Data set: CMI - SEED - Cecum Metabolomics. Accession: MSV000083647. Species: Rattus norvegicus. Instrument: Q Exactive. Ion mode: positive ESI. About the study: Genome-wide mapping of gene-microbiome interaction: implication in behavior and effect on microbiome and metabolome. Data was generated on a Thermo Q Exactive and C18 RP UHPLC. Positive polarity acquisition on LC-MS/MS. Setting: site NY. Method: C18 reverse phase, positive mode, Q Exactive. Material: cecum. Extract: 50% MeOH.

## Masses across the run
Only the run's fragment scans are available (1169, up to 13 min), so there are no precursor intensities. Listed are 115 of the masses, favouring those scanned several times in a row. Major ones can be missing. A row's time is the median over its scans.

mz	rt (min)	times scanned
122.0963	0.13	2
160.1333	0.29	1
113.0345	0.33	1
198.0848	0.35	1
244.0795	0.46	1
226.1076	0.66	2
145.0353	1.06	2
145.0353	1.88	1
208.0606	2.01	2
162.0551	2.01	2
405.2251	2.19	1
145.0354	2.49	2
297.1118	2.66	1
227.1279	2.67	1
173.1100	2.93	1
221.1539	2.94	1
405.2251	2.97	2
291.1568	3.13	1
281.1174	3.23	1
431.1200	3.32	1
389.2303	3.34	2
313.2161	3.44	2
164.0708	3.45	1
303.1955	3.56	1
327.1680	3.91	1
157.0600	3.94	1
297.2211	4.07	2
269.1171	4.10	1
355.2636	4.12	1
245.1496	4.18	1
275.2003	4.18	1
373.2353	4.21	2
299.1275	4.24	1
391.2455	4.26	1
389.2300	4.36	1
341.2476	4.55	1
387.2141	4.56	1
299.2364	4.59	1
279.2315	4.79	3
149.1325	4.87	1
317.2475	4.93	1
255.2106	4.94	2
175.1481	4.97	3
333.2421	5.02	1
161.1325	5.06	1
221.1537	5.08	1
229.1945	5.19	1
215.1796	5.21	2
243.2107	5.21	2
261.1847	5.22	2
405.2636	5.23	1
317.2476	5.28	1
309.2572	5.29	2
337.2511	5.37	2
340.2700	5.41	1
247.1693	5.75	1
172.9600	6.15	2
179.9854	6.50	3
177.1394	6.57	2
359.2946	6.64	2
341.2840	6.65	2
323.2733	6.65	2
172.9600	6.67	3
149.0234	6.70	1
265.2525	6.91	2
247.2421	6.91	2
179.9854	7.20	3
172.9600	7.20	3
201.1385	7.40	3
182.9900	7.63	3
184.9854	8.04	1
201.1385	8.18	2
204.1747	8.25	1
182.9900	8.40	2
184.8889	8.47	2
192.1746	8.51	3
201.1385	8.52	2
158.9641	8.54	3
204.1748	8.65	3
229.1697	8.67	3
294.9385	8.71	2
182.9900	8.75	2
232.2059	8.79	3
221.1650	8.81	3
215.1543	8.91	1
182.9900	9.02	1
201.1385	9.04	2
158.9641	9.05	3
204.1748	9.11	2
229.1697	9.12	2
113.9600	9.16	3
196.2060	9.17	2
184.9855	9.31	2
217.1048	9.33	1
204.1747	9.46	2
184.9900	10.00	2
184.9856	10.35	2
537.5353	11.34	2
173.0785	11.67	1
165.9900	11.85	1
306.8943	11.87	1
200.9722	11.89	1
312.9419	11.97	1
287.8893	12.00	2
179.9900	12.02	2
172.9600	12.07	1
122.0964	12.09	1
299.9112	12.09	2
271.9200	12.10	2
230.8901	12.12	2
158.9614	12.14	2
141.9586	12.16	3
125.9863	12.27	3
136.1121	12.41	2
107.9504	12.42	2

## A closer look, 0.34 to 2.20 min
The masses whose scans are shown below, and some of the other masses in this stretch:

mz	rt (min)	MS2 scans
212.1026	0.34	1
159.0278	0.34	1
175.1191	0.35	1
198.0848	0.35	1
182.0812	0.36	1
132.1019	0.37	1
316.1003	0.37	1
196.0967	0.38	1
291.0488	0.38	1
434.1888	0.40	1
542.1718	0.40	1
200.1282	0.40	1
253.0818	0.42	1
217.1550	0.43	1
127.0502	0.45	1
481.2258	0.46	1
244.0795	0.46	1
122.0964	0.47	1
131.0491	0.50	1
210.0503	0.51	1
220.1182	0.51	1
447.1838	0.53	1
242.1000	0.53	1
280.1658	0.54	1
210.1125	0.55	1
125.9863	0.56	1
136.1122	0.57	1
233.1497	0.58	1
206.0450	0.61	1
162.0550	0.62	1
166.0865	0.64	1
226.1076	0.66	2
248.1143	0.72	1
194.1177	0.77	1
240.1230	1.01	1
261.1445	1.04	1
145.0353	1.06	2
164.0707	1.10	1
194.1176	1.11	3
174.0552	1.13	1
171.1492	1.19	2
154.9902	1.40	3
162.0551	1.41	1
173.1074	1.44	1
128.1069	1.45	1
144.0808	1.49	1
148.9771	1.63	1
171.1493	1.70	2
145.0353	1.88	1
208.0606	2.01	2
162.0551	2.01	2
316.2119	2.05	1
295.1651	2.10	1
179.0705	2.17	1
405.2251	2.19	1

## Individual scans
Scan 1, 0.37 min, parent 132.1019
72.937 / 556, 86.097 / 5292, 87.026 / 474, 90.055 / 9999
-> Likely formula C6H13NO2 ([M+H]+, ion C6H14NO2+). Estimated probability 0.97. Class: Carboxylic acids and derivatives.
Chance of each structure for C6H13NO2 [M+H]+: 2-(propan-2-ylamino)propanoic acid, CC(C)NC(C)C(=O)O, p=5%; Leucine, CC(C)CC(N)C(=O)O, p=5%; not listed, p=90%
Annotated peaks: 86.097: C5H12N+ (loss of CH2O2); 90.055: C3H8NO2+ (loss of C3H6)

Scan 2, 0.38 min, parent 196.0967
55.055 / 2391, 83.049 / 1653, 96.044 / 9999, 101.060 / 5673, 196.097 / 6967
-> Composition C10H14NO3+; not identified further. Estimated probability 0.99.
Annotated peaks: 55.055: C4H7+; 83.049: C5H7O+; 96.044: C5H6NO+; 101.060: C5H9O2+ (loss of C5H5NO); 196.097: precursor

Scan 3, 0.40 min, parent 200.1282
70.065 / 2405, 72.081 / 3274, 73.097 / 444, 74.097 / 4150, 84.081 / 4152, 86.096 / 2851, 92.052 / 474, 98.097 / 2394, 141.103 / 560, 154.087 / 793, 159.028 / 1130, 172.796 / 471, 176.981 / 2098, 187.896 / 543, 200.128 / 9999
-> Composition C10H18NO3+; not identified further. Estimated probability 0.99.
Annotated peaks: 70.065: C4H8N+; 72.081: C4H10N+; 74.097: C4H12N+; 84.081: C5H10N+; 86.096: C5H12N+; 98.097: C6H12N+; 154.087: C8H12NO2+ (loss of C2H6O); 200.128: precursor

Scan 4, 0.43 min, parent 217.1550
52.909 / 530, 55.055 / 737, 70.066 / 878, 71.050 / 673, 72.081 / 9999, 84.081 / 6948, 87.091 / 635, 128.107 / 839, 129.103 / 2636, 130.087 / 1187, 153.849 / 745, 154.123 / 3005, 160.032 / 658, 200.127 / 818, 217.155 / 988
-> Likely formula C10H20N2O3 ([M+H]+, ion C10H21N2O3+). Estimated probability 0.82.
Chance of each structure for C10H20N2O3 [M+H]+: Valylvaline, CC(C)C(N)C(=O)NC(C(=O)O)C(C)C, p=24%; not listed, p=76%
Annotated peaks: 55.055: C4H7+; 70.066: C4H8N+; 71.050: C4H7O+; 72.081: C4H10N+; 84.081: C5H10N+; 87.091: C4H11N2+; 128.107: C7H14NO+ (loss of C3H7NO2); 129.103: C6H13N2O+ (loss of C4H8O2); 130.087: C6H12NO2+ (loss of C4H9NO); 154.123: C9H16NO+ (loss of CH5NO2); 200.127: C10H18NO3+ (loss of NH3); 217.155: precursor

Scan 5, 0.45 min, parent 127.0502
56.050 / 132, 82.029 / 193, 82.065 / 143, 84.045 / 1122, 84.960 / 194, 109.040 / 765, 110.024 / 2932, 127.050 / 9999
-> Putatively Thymine (C5H6N2O2, [M+H]+): Cc1cnc(O)nc1O.
Annotated peaks: 56.050: C3H6N+ (loss of C2HNO2); 82.029: C4H4NO+ (loss of CH3NO); 84.045: C4H6NO+ (loss of HNCO); 109.040: C5H5N2O+ (loss of H2O); 110.024: C5H4NO2+ (loss of NH3); 127.050: precursor

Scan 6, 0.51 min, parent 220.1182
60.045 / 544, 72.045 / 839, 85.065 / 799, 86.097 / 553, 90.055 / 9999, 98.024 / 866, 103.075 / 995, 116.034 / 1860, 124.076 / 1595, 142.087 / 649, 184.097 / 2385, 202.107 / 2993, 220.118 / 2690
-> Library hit: pantothenic acid; C9H17NO5; [M+H]+; CC(C)(CO)C(O)C(=O)NCCC(=O)O. Compound class: Organic oxygen compounds > Organooxygen compounds.
Annotated peaks: 72.045: C3H6NO+; 85.065: C5H9O+; 86.097: C5H12N+; 90.055: C3H8NO2+; 98.024: C4H4NO2+; 103.075: C5H11O2+ (piece *C(O)C(C)(C)CO); 116.034: C4H6NO3+ (piece *C(=O)NCCC(=O)O); 124.076: C7H10NO+; 142.087: C7H12NO2+ (loss of C2H6O3); 184.097: C9H14NO3+ (loss of 2 H2O); 202.107: C9H16NO4+ (loss of H2O); 220.118: precursor

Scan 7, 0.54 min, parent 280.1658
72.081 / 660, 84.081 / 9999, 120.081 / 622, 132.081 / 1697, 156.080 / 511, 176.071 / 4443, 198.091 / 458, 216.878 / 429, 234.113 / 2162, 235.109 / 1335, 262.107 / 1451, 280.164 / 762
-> Composition C14H22N3O3+; not identified further. Estimated probability 0.98.
Annotated peaks: 72.081: C4H10N+; 84.081: C5H10N+; 120.081: C8H10N+; 132.081: C9H10N+; 156.080: C11H10N+; 176.071: C10H10NO2+; 198.091: C13H12NO+; 234.113: C13H16NO3+ (loss of CH6N2); 235.109: C12H15N2O3+ (loss of C2H7N); 280.164: precursor

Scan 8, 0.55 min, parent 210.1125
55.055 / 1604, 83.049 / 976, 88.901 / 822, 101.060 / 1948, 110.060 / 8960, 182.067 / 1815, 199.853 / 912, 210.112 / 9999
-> Composition C11H16NO3+; not identified further. Estimated probability 0.99.
Chance of each structure for C11H15NO3 [M+H]+: 5-(4-methyl-2-oxo-1-pyridinyl)pentanoic acid, Cc1ccn(CCCCC(=O)O)c(=O)c1, p=6%; 5-(3-methyl-2-oxo-1-pyridinyl)pentanoic acid, Cc1cccn(CCCCC(=O)O)c1=O, p=4%; not listed, p=90%
Annotated peaks: 55.055: C4H7+; 83.049: C5H7O+; 101.060: C5H9O2+; 110.060: C6H8NO+; 210.112: precursor

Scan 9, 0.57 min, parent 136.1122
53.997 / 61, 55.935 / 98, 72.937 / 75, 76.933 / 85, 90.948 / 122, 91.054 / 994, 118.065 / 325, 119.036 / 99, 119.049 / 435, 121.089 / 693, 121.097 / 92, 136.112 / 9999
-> Composition C9H14N+; not identified further. Estimated probability 1.00.
Annotated peaks: 91.054: C7H7+ (loss of C2H7N); 121.089: C8H11N+•; 136.112: precursor

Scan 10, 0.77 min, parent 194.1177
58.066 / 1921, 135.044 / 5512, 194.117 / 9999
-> Likely formula C11H15NO2 ([M+H]+, ion C11H16NO2+). Estimated probability 0.93.
Chance of each structure for C11H15NO2 [M+H]+: 1,3-Benzodioxolylbutanamine, CCC(N)Cc1ccc2c(c1)OCO2, p=11%; 3-[[ethyl(methyl)amino]methyl]benzoic acid, CCN(C)Cc1cccc(C(=O)O)c1, p=6%; CNC(C)Cc1cccc(C(=O)O)c1 (in silico), p=5%; not listed, p=78%
Annotated peaks: 58.066: C3H8N+; 135.044: C8H7O2+ (loss of C3H9N); 194.117: precursor

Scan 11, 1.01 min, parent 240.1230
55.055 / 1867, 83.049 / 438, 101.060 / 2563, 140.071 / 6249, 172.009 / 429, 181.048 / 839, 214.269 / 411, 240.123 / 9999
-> Composition C12H18NO4+; not identified further. Estimated probability 0.99.
Chance of each structure for C12H17NO4 [M+H]+: CCc1c(O)c(=O)ccn1CCCCC(=O)O (in silico), p=17%; not listed, p=83%
Annotated peaks: 55.055: C4H7+; 83.049: C5H7O+; 101.060: C5H9O2+; 140.071: C7H10NO2+; 240.123: precursor

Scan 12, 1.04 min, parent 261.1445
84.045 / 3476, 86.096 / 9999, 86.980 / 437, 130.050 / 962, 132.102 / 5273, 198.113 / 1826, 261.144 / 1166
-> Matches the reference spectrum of gamma-Glutamylleucine. Formula C11H20N2O5, ion [M+H]+, structure CC(C)CC(N=C(O)CCC(N)C(=O)O)C(=O)O. No standard was run, so an isomer is possible. Belongs to Organic acids and derivatives / Carboxylic acids and derivatives.
Annotated peaks: 84.045: C4H6NO+; 86.096: C5H12N+; 130.050: C5H8NO3+; 132.102: C6H14NO2+; 198.113: C10H16NO3+ (loss of CH5NO2); 261.144: precursor

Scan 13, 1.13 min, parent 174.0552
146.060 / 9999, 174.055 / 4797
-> Likely formula C10H7NO2 ([M+H]+, ion C10H8NO2+). Estimated probability 0.94.
Chance of each structure for C10H7NO2 [M+H]+: 2-quinolinecarboxylic acid, O=C(O)c1ccc2ccccc2n1, p=11%; N-Phenylmaleimide, O=C1C=CC(=O)N1c1ccccc1, p=4%; isoquinolin-3-yl formate, O=COc1cc2ccccc2cn1, p=3%; not listed, p=82%
Annotated peaks: 146.060: C9H8NO+ (loss of CO); 174.055: precursor

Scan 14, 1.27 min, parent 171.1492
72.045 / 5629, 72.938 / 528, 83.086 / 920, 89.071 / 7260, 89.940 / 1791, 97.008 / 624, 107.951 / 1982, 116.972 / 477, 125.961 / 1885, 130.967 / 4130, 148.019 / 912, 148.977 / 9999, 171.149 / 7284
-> Tentative composition C9H19N2O+.

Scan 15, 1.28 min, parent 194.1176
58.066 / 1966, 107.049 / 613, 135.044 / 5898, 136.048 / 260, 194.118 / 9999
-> Tentatively (4-carboxyphenyl)methyl-trimethylazanium, C[N+](C)(C)Cc1ccc(C(=O)O)cc1 (C11H16NO2, [M]+). Estimated probability 0.58.
Chance of each structure for C11H16NO2 [M]+: (4-carboxyphenyl)methyl-trimethylazanium, C[N+](C)(C)Cc1ccc(C(=O)O)cc1, p=58%; (3-carboxyphenyl)methyl-trimethylazanium, C[N+](C)(C)Cc1cccc(C(=O)O)c1, p=6%; not listed, p=36%
Annotated peaks: 58.066: C3H8N+; 107.049: C7H7O+ (loss of C4H9NO); 135.044: C8H7O2+ (loss of C3H9N); 194.118: precursor

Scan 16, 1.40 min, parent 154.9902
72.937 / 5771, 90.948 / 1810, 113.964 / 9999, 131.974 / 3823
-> Reads as inorganic or metal-containing ion. Estimated probability 0.80.

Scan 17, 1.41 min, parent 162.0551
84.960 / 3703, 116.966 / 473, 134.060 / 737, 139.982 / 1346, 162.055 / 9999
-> Tentative composition C9H8NO2+.

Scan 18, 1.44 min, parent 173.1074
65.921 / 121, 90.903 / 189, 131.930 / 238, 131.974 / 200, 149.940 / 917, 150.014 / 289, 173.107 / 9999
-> Reads as inorganic or metal-containing ion. A better scan would help confirm this. Estimated probability 0.78.

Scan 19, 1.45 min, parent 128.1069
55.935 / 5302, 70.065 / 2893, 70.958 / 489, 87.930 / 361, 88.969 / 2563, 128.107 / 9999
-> Tentative composition C7H14NO+.

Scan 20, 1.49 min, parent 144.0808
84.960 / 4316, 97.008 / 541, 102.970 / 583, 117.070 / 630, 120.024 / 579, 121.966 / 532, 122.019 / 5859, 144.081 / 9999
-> Tentative composition C10H10N+. The call may need more than this one scan. Some main peaks are unassigned, so the spectrum may be mixed.

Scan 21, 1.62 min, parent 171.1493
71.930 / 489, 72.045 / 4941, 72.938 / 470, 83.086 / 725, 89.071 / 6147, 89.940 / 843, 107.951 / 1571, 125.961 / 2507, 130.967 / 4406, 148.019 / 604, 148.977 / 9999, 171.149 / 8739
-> Tentative composition C9H19N2O+.

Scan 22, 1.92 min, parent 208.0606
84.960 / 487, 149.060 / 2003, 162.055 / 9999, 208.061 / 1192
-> Likely formula C10H9NO4 ([M+H]+, ion C10H10NO4+). Estimated probability 0.91.
Annotated peaks: 149.060: C9H9O2+ (loss of CHNO2); 162.055: C9H8NO2+ (loss of CH2O2); 208.061: precursor

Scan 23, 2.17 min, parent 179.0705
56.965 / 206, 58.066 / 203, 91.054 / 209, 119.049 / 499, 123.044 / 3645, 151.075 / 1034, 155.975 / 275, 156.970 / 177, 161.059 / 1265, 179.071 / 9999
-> Composition C10H11O3+; not identified further. Estimated probability 1.00.
Annotated peaks: 91.054: C7H7+ (loss of C3H4O3); 119.049: C8H7O+ (loss of C2H4O2); 123.044: C7H7O2+ (loss of C3H4O); 151.075: C9H11O2+ (loss of CO); 161.059: C10H9O2+ (loss of H2O); 179.071: precursor

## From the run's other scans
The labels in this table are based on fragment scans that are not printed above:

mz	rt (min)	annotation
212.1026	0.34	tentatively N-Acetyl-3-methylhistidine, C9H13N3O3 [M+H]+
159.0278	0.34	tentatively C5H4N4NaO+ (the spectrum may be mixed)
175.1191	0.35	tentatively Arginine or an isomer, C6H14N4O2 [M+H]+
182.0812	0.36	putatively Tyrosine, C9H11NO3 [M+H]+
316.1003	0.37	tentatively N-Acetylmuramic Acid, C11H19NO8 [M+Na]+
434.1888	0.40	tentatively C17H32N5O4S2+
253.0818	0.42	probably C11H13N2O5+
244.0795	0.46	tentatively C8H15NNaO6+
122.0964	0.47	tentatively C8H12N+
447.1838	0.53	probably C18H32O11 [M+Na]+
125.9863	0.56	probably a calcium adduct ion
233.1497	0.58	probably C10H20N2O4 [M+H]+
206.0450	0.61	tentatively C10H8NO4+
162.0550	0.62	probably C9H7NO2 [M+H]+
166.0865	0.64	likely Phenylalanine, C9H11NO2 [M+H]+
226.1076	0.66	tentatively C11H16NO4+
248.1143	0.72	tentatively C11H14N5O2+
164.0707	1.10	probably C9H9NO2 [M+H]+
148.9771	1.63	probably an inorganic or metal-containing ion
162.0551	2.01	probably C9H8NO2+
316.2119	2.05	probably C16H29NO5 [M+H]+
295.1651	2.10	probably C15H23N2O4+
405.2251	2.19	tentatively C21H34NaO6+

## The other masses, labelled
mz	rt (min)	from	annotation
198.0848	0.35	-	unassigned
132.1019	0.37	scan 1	probably C6H13NO2 [M+H]+
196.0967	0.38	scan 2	C10H14NO3+
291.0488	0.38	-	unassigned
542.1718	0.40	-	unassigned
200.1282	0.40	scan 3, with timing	probably [M+H-NH3]+ of the molecule that gives 217.1550 (C10H20N2O3)
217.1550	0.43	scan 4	probably C10H20N2O3 [M+H]+
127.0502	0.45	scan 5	putatively Thymine, C5H6N2O2 [M+H]+
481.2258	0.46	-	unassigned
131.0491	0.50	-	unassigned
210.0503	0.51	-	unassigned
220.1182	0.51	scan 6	putatively pantothenic acid, C9H17NO5 [M+H]+
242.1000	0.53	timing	probably [M+Na]+ of the molecule that gives 220.1182 (putatively pantothenic acid)
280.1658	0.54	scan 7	C14H22N3O3+
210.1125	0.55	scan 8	C11H16NO3+
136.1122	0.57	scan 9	C9H14N+
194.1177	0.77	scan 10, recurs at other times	probably C11H15NO2 [M+H]+ (perhaps background, or a peak's tail)
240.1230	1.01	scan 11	C12H18NO4+
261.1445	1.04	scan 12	putatively gamma-Glutamylleucine or an isomer, C11H20N2O5 [M+H]+
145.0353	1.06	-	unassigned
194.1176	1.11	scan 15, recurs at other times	tentatively (4-carboxyphenyl)methyl-trimethylazanium, C11H16NO2 [M]+, usually a lab contaminant (perhaps background, or a peak's tail)
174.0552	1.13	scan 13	probably C10H7NO2 [M+H]+
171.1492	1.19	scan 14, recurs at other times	tentatively C9H19N2O+ (perhaps background, or a peak's tail)
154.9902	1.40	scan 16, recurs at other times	probably an inorganic or metal-containing ion (perhaps background, or a peak's tail)
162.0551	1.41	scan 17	tentatively C9H8NO2+
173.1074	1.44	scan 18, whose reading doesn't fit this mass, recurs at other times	unassigned (perhaps background, or a peak's tail)
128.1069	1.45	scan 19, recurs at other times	tentatively C7H14NO+ (perhaps background, or a peak's tail)
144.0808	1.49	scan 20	tentatively C10H10N+ (the spectrum may be mixed)
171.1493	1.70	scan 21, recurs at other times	tentatively C9H19N2O+ (perhaps background, or a peak's tail)
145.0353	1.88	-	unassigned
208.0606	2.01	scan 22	probably C10H9NO4 [M+H]+
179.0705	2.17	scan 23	C10H11O3+

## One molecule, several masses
- At 0.43 min, 2 masses probably come from one molecule, C10H20N2O3: 217.1550 [M+H]+ and 200.1282 [M+H-NH3]+.
- At 0.51 min, 2 masses probably come from one molecule, putatively pantothenic acid (C9H17NO5): 220.1182 [M+H]+ and 242.1000 [M+Na]+.